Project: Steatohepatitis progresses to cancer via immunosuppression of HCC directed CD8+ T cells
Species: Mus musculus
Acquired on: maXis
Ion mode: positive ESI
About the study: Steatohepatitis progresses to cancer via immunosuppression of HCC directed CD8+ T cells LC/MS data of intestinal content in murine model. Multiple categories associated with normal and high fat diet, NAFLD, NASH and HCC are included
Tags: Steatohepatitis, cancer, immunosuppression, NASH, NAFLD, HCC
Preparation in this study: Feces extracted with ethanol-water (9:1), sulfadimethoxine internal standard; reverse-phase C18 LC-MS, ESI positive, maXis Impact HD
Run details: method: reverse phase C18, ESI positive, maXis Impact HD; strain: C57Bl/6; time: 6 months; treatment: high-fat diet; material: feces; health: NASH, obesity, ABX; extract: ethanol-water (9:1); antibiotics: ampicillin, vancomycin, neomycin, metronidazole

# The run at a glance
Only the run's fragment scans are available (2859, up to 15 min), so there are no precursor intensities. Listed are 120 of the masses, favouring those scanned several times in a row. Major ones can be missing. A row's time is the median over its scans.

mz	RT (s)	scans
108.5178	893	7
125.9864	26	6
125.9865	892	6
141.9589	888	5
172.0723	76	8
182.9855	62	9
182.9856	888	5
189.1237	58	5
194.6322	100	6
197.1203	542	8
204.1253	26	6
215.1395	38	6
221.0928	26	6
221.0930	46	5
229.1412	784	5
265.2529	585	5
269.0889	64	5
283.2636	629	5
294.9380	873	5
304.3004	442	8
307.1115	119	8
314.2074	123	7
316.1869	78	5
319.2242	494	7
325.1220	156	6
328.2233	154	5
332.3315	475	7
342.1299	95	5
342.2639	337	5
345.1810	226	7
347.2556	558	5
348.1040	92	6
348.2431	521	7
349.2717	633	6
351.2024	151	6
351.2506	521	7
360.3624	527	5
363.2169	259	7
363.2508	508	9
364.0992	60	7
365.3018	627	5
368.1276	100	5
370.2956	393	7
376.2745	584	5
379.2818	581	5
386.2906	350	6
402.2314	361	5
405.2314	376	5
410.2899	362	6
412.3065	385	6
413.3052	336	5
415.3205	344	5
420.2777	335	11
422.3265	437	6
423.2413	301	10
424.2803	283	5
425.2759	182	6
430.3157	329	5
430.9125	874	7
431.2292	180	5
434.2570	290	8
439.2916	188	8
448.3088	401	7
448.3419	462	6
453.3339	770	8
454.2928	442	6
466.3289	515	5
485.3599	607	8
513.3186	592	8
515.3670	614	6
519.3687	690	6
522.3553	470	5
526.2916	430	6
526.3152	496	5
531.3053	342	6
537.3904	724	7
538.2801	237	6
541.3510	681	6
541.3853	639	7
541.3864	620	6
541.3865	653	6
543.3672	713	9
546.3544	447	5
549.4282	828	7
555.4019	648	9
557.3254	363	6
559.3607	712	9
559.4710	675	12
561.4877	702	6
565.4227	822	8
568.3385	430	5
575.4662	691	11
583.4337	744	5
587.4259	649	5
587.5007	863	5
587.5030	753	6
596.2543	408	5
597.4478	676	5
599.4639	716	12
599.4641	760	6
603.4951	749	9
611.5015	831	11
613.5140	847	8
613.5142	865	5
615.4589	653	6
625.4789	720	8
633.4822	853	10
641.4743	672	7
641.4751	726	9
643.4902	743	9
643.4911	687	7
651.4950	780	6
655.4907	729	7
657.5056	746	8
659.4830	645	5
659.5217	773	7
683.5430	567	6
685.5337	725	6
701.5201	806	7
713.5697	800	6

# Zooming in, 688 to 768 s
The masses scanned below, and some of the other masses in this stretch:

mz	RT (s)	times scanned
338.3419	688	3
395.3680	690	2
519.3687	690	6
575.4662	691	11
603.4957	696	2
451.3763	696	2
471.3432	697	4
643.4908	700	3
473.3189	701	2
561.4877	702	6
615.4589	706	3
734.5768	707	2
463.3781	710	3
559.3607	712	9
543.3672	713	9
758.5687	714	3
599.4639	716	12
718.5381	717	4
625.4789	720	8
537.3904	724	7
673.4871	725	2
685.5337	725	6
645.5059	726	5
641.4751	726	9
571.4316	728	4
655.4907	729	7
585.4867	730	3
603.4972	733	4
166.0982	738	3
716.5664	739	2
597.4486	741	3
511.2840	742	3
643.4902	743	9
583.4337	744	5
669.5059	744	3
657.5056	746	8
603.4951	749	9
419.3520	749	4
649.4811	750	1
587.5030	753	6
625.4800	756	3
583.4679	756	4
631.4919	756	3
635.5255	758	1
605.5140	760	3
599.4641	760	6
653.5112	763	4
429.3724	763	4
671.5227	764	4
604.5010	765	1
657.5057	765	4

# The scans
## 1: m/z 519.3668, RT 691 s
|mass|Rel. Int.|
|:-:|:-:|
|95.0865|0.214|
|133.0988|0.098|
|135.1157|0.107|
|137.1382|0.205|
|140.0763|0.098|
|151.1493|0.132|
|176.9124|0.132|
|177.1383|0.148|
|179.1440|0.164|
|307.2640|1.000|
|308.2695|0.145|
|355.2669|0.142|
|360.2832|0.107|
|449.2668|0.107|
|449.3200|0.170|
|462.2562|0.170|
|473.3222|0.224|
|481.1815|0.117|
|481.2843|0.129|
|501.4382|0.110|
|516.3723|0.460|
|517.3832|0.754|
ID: Best ion formula, uncertain: C31H51O6+. This scan alone may not settle the call. Some main peaks are unassigned, so the spectrum may be mixed.

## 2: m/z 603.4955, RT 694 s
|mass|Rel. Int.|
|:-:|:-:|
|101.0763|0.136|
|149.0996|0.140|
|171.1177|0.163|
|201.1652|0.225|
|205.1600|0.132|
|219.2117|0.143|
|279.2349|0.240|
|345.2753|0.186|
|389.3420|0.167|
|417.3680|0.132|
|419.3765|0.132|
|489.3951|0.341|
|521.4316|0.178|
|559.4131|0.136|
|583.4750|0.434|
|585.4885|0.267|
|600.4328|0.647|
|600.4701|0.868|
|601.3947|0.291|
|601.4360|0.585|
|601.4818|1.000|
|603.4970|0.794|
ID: Best ion formula, uncertain: C38H67O5+. This scan alone may not settle the call.

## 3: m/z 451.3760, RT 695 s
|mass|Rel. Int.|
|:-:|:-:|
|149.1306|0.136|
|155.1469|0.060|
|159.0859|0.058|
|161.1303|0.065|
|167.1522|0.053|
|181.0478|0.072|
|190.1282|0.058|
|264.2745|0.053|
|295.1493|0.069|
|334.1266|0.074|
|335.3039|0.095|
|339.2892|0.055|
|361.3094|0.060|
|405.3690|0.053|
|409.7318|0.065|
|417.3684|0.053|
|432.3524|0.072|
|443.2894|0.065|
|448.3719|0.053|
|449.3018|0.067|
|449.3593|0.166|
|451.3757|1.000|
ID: Best ion formula, uncertain: C26H52NaO4+.

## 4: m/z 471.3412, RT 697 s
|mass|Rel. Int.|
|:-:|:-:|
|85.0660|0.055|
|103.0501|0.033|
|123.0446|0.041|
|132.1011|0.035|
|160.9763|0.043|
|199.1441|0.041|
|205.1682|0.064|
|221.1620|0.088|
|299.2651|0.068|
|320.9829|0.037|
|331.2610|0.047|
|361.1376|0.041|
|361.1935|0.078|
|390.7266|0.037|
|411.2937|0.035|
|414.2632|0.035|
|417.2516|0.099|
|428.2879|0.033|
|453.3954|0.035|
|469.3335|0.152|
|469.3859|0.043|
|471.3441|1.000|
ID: Fragments with one fitting formula: 123.0446 C7H7O2+, 103.0501 C3H7N2O2+.

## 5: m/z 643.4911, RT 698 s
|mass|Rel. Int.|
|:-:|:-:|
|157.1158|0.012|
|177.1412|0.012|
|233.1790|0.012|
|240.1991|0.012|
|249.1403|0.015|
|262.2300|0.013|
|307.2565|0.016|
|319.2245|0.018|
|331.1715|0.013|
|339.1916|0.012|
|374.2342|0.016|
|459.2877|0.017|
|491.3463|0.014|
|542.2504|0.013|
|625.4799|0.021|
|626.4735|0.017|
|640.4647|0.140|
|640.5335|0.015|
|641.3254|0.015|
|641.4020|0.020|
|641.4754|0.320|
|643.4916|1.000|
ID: Best ion formula, uncertain: C38H68NaO6+.

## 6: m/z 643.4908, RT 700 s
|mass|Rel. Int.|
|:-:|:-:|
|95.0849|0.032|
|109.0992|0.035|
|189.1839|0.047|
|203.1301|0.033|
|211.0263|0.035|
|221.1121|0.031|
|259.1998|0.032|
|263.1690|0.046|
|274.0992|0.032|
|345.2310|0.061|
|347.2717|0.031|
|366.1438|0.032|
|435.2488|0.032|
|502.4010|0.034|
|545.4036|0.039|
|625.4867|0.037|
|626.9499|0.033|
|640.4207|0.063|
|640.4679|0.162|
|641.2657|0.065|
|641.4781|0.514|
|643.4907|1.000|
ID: Best ion formula, uncertain: C38H68NaO6+.

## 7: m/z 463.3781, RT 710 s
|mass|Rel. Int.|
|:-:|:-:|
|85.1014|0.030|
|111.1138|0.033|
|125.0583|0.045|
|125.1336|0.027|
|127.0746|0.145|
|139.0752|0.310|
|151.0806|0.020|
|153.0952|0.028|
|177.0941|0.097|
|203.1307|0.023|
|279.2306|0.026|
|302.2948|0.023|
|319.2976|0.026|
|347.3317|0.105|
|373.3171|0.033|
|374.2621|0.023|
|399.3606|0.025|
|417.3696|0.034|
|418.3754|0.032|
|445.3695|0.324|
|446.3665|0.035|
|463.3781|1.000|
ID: Best ion formula, uncertain: C29H51O4+. This scan alone may not settle the call.
Peaks: m/z 85.1014 C6H13+; m/z 127.0746 C7H11O2+; m/z 139.0752 C8H11O2+; m/z 347.3317 C24H43O+; m/z 445.3695 C29H49O3+ (H2O lost); m/z 463.3781 C29H51O4+ (precursor)

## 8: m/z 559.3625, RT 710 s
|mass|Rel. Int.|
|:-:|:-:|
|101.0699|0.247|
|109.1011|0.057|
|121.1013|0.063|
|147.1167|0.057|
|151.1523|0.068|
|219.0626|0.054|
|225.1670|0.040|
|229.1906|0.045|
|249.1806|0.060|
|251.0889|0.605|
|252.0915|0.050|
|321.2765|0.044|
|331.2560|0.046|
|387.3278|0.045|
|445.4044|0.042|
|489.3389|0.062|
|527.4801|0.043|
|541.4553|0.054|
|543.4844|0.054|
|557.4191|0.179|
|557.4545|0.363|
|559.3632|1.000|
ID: Fragments with one fitting formula: 147.1167 C11H15+, 121.1013 C9H13+, 109.1011 C8H13+.

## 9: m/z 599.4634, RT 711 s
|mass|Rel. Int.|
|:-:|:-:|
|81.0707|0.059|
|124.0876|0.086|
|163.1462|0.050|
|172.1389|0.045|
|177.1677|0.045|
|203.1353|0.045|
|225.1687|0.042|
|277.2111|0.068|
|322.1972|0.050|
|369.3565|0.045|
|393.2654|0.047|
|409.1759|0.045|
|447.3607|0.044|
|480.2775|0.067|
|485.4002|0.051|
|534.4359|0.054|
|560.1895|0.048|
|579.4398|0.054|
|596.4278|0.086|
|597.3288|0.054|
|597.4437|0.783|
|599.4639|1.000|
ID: Best ion formula, uncertain: C36H64NaO5+. This ion alone may not settle the call.

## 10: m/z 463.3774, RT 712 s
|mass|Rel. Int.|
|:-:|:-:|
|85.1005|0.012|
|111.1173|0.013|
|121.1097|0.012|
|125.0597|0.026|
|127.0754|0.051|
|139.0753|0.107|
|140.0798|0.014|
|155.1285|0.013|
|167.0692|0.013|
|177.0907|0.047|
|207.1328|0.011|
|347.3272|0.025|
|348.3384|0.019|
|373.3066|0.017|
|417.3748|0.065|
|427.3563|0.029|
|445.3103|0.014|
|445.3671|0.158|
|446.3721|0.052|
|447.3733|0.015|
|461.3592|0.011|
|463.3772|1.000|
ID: Ion formula C29H51O4+; adduct and structure open.
Ranked candidates for C29H50O4 [M+H]+: Alpha-Tocospiro A, CC(=O)C1(O)C(C)=C(C)C(=O)C12CCC(C)(CCCC(C)CCCC(C)CCCC(C)C)O2: 0.07; CC(=O)C12OC(C)(CCCC(C)CCCC(C)CCCC(C)C)CCC1(O)C(=O)C(C)=C2C: 0.03; none of these: 0.90
Peaks: m/z 85.1005 C6H13+; m/z 111.1173 C8H15+; m/z 125.0597 C7H9O2+; m/z 127.0754 C7H11O2+; m/z 139.0753 C8H11O2+; m/z 177.0907 C11H13O2+; m/z 427.3563 C29H47O2+ (2 H2O lost); m/z 445.3671 C29H49O3+ (H2O lost); m/z 463.3772 C29H51O4+ (precursor)

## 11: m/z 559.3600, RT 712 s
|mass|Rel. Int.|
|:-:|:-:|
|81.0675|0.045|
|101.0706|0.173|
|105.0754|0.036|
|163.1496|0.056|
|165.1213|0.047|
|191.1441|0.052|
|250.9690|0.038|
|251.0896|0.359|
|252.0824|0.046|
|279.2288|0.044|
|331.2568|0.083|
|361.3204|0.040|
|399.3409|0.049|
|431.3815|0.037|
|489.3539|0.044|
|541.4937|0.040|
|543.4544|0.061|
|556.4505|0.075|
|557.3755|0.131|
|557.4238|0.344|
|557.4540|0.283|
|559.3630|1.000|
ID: Fragments with one fitting formula: 101.0706 C4H9N2O+.

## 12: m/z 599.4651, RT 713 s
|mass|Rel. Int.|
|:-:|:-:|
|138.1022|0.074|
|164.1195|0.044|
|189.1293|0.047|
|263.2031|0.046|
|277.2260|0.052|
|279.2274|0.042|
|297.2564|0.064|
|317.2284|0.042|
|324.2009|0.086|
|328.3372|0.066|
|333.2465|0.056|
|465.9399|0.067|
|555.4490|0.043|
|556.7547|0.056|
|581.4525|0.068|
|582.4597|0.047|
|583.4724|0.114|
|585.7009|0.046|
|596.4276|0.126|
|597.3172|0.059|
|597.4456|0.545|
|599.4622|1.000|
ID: Best ion formula, uncertain: C36H64NaO5+. This ion alone may not settle the call.

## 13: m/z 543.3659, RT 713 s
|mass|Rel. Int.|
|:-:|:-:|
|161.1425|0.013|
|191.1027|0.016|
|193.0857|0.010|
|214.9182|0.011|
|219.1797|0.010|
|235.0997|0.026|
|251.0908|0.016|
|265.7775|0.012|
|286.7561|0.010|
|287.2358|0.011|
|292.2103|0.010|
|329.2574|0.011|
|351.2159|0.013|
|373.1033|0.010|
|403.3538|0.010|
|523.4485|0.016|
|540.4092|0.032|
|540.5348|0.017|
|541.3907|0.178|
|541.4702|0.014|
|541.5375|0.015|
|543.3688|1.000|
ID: Best ion formula, uncertain: C31H52NaO6+. This scan alone may not settle the call.

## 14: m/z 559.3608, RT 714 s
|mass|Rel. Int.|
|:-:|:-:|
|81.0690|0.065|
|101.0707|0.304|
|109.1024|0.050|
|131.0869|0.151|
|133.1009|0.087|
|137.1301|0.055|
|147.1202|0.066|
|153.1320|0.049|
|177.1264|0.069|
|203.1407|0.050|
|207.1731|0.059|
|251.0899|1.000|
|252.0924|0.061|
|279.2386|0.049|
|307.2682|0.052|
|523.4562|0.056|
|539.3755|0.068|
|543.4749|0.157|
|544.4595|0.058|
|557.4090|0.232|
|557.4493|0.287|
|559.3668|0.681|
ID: Fragments with one fitting formula: 133.1009 C10H13+, 101.0707 C4H9N2O+.

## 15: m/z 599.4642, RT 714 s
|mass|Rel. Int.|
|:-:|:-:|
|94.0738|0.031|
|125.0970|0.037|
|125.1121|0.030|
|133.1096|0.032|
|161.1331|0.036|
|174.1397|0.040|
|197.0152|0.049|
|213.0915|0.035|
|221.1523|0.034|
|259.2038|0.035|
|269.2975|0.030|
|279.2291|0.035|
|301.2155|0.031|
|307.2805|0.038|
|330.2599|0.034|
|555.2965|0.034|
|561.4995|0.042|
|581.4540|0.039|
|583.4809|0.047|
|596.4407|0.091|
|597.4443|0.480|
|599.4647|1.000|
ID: Best ion formula, uncertain: C36H64NaO5+. This ion alone may not settle the call.

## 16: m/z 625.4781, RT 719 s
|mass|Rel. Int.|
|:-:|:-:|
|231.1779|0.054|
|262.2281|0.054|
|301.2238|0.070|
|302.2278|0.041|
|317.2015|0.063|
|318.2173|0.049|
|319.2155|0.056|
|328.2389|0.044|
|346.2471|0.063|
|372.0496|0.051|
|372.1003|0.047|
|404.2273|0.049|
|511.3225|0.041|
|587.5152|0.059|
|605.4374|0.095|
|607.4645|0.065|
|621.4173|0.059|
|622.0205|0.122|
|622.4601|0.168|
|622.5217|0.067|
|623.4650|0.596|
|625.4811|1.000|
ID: Best ion formula, uncertain: C38H66NaO5+. This ion alone may not settle the call.

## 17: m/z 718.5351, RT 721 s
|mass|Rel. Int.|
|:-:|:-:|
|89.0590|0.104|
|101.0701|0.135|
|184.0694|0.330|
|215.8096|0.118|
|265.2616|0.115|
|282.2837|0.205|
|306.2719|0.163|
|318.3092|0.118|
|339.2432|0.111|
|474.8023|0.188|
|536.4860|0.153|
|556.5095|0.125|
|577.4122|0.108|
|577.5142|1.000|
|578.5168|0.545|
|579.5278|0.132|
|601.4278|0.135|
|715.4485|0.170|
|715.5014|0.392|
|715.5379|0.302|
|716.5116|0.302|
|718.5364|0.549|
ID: Ion formula C39H77NO8P+; adduct and structure open. This scan alone may not settle the call.

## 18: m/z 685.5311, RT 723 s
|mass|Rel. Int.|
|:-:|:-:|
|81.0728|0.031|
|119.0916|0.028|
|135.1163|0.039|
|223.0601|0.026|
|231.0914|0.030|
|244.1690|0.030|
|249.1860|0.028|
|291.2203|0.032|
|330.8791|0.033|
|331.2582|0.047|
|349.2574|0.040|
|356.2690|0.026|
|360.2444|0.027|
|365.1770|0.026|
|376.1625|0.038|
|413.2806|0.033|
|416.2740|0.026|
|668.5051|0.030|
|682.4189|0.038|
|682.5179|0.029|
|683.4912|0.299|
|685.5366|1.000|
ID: Fragments with one fitting formula: 135.1163 C10H15+.

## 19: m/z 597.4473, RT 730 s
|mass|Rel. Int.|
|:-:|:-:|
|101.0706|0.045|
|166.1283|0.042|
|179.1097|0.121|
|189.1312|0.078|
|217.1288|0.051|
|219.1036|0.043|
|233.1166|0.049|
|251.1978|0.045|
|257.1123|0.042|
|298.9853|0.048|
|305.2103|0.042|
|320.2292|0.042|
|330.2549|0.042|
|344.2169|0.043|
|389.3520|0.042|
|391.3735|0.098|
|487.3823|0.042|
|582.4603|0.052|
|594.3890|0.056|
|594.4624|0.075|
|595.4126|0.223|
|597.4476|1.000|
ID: Fragments with one fitting formula: 101.0706 C4H9N2O+.

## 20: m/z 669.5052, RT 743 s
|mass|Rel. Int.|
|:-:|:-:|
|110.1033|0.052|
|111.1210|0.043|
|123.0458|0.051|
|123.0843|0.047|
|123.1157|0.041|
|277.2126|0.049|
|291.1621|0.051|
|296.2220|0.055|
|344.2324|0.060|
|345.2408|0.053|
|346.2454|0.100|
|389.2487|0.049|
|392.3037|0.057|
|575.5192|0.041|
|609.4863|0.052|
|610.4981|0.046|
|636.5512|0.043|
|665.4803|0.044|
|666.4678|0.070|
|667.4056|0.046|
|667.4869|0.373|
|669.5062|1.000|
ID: Unknown.

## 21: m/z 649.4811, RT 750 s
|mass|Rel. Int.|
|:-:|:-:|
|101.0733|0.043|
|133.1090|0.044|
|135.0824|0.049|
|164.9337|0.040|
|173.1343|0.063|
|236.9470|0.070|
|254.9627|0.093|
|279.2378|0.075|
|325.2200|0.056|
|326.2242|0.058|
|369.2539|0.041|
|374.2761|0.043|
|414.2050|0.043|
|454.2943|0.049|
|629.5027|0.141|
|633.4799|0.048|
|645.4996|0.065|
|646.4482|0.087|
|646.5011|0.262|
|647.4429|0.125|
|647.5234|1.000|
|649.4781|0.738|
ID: Best ion formula, uncertain: C40H66NaO5+. This ion alone may not settle the call. Some main peaks are unassigned, so the spectrum may be mixed.

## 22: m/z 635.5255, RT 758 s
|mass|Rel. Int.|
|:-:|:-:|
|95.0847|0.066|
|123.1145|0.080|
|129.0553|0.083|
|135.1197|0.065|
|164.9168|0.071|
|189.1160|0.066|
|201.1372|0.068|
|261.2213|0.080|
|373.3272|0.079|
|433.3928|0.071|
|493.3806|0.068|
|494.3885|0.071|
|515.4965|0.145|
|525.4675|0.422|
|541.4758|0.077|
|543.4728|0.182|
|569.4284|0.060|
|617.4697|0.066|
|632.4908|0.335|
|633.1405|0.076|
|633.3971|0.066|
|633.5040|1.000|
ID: Best ion formula, uncertain: C39H71O6+.

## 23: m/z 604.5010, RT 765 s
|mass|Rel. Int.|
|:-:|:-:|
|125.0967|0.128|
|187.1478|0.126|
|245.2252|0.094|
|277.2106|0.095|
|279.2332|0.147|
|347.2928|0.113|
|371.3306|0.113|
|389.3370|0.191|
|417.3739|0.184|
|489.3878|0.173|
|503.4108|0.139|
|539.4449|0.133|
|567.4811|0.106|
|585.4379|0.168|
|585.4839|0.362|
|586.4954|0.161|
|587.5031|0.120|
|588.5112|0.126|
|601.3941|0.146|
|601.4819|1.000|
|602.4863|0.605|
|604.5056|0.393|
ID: Best ion formula, uncertain: C38H67O5+. What was isolated is the M+1 isotope of that ion.

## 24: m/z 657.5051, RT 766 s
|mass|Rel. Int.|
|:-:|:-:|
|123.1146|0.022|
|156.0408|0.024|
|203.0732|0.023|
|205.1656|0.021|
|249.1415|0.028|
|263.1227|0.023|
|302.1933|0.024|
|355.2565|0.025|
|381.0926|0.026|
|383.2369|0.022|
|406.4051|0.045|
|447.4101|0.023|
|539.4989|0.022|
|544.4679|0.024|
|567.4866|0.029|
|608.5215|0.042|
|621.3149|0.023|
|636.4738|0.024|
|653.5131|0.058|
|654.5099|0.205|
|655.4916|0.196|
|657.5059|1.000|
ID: Best ion formula, uncertain: C39H70NaO6+. This ion alone may not settle the call.

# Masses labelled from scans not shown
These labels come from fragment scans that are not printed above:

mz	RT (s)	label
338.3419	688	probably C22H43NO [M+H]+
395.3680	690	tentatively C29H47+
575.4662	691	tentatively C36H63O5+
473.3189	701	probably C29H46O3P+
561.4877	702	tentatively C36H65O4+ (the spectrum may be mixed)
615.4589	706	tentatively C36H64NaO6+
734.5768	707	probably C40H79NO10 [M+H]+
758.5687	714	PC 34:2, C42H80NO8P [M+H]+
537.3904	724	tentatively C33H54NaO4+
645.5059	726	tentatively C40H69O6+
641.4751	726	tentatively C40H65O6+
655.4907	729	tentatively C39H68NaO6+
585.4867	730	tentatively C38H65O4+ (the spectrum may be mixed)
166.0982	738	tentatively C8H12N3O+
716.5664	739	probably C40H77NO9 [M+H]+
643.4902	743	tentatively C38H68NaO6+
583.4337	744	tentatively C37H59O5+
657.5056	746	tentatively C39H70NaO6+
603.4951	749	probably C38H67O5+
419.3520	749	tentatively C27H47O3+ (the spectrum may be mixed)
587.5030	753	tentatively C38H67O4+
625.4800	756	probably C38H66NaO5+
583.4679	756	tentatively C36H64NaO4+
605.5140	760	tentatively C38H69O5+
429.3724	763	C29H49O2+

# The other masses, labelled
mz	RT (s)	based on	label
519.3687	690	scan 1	tentatively C31H51O6+ (the spectrum may be mixed)
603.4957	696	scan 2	tentatively C38H67O5+
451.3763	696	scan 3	tentatively C26H52NaO4+
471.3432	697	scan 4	no label
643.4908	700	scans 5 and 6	tentatively C38H68NaO6+
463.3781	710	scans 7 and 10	tentatively C29H51O4+
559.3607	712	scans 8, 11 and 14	no label
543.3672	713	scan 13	tentatively C31H52NaO6+
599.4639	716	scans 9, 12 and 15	tentatively C36H64NaO5+
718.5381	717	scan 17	probably C39H77NO8P+
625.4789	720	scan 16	tentatively C38H66NaO5+
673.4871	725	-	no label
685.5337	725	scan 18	no label
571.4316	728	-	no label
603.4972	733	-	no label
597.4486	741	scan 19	no label
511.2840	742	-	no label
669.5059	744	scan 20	no label
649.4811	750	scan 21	tentatively C40H66NaO5+ (the spectrum may be mixed)
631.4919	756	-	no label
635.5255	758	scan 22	tentatively C39H71O6+
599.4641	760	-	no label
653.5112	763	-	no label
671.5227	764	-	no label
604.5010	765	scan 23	perhaps an isotope peak of C38H67O5+
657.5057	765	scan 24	tentatively C39H70NaO6+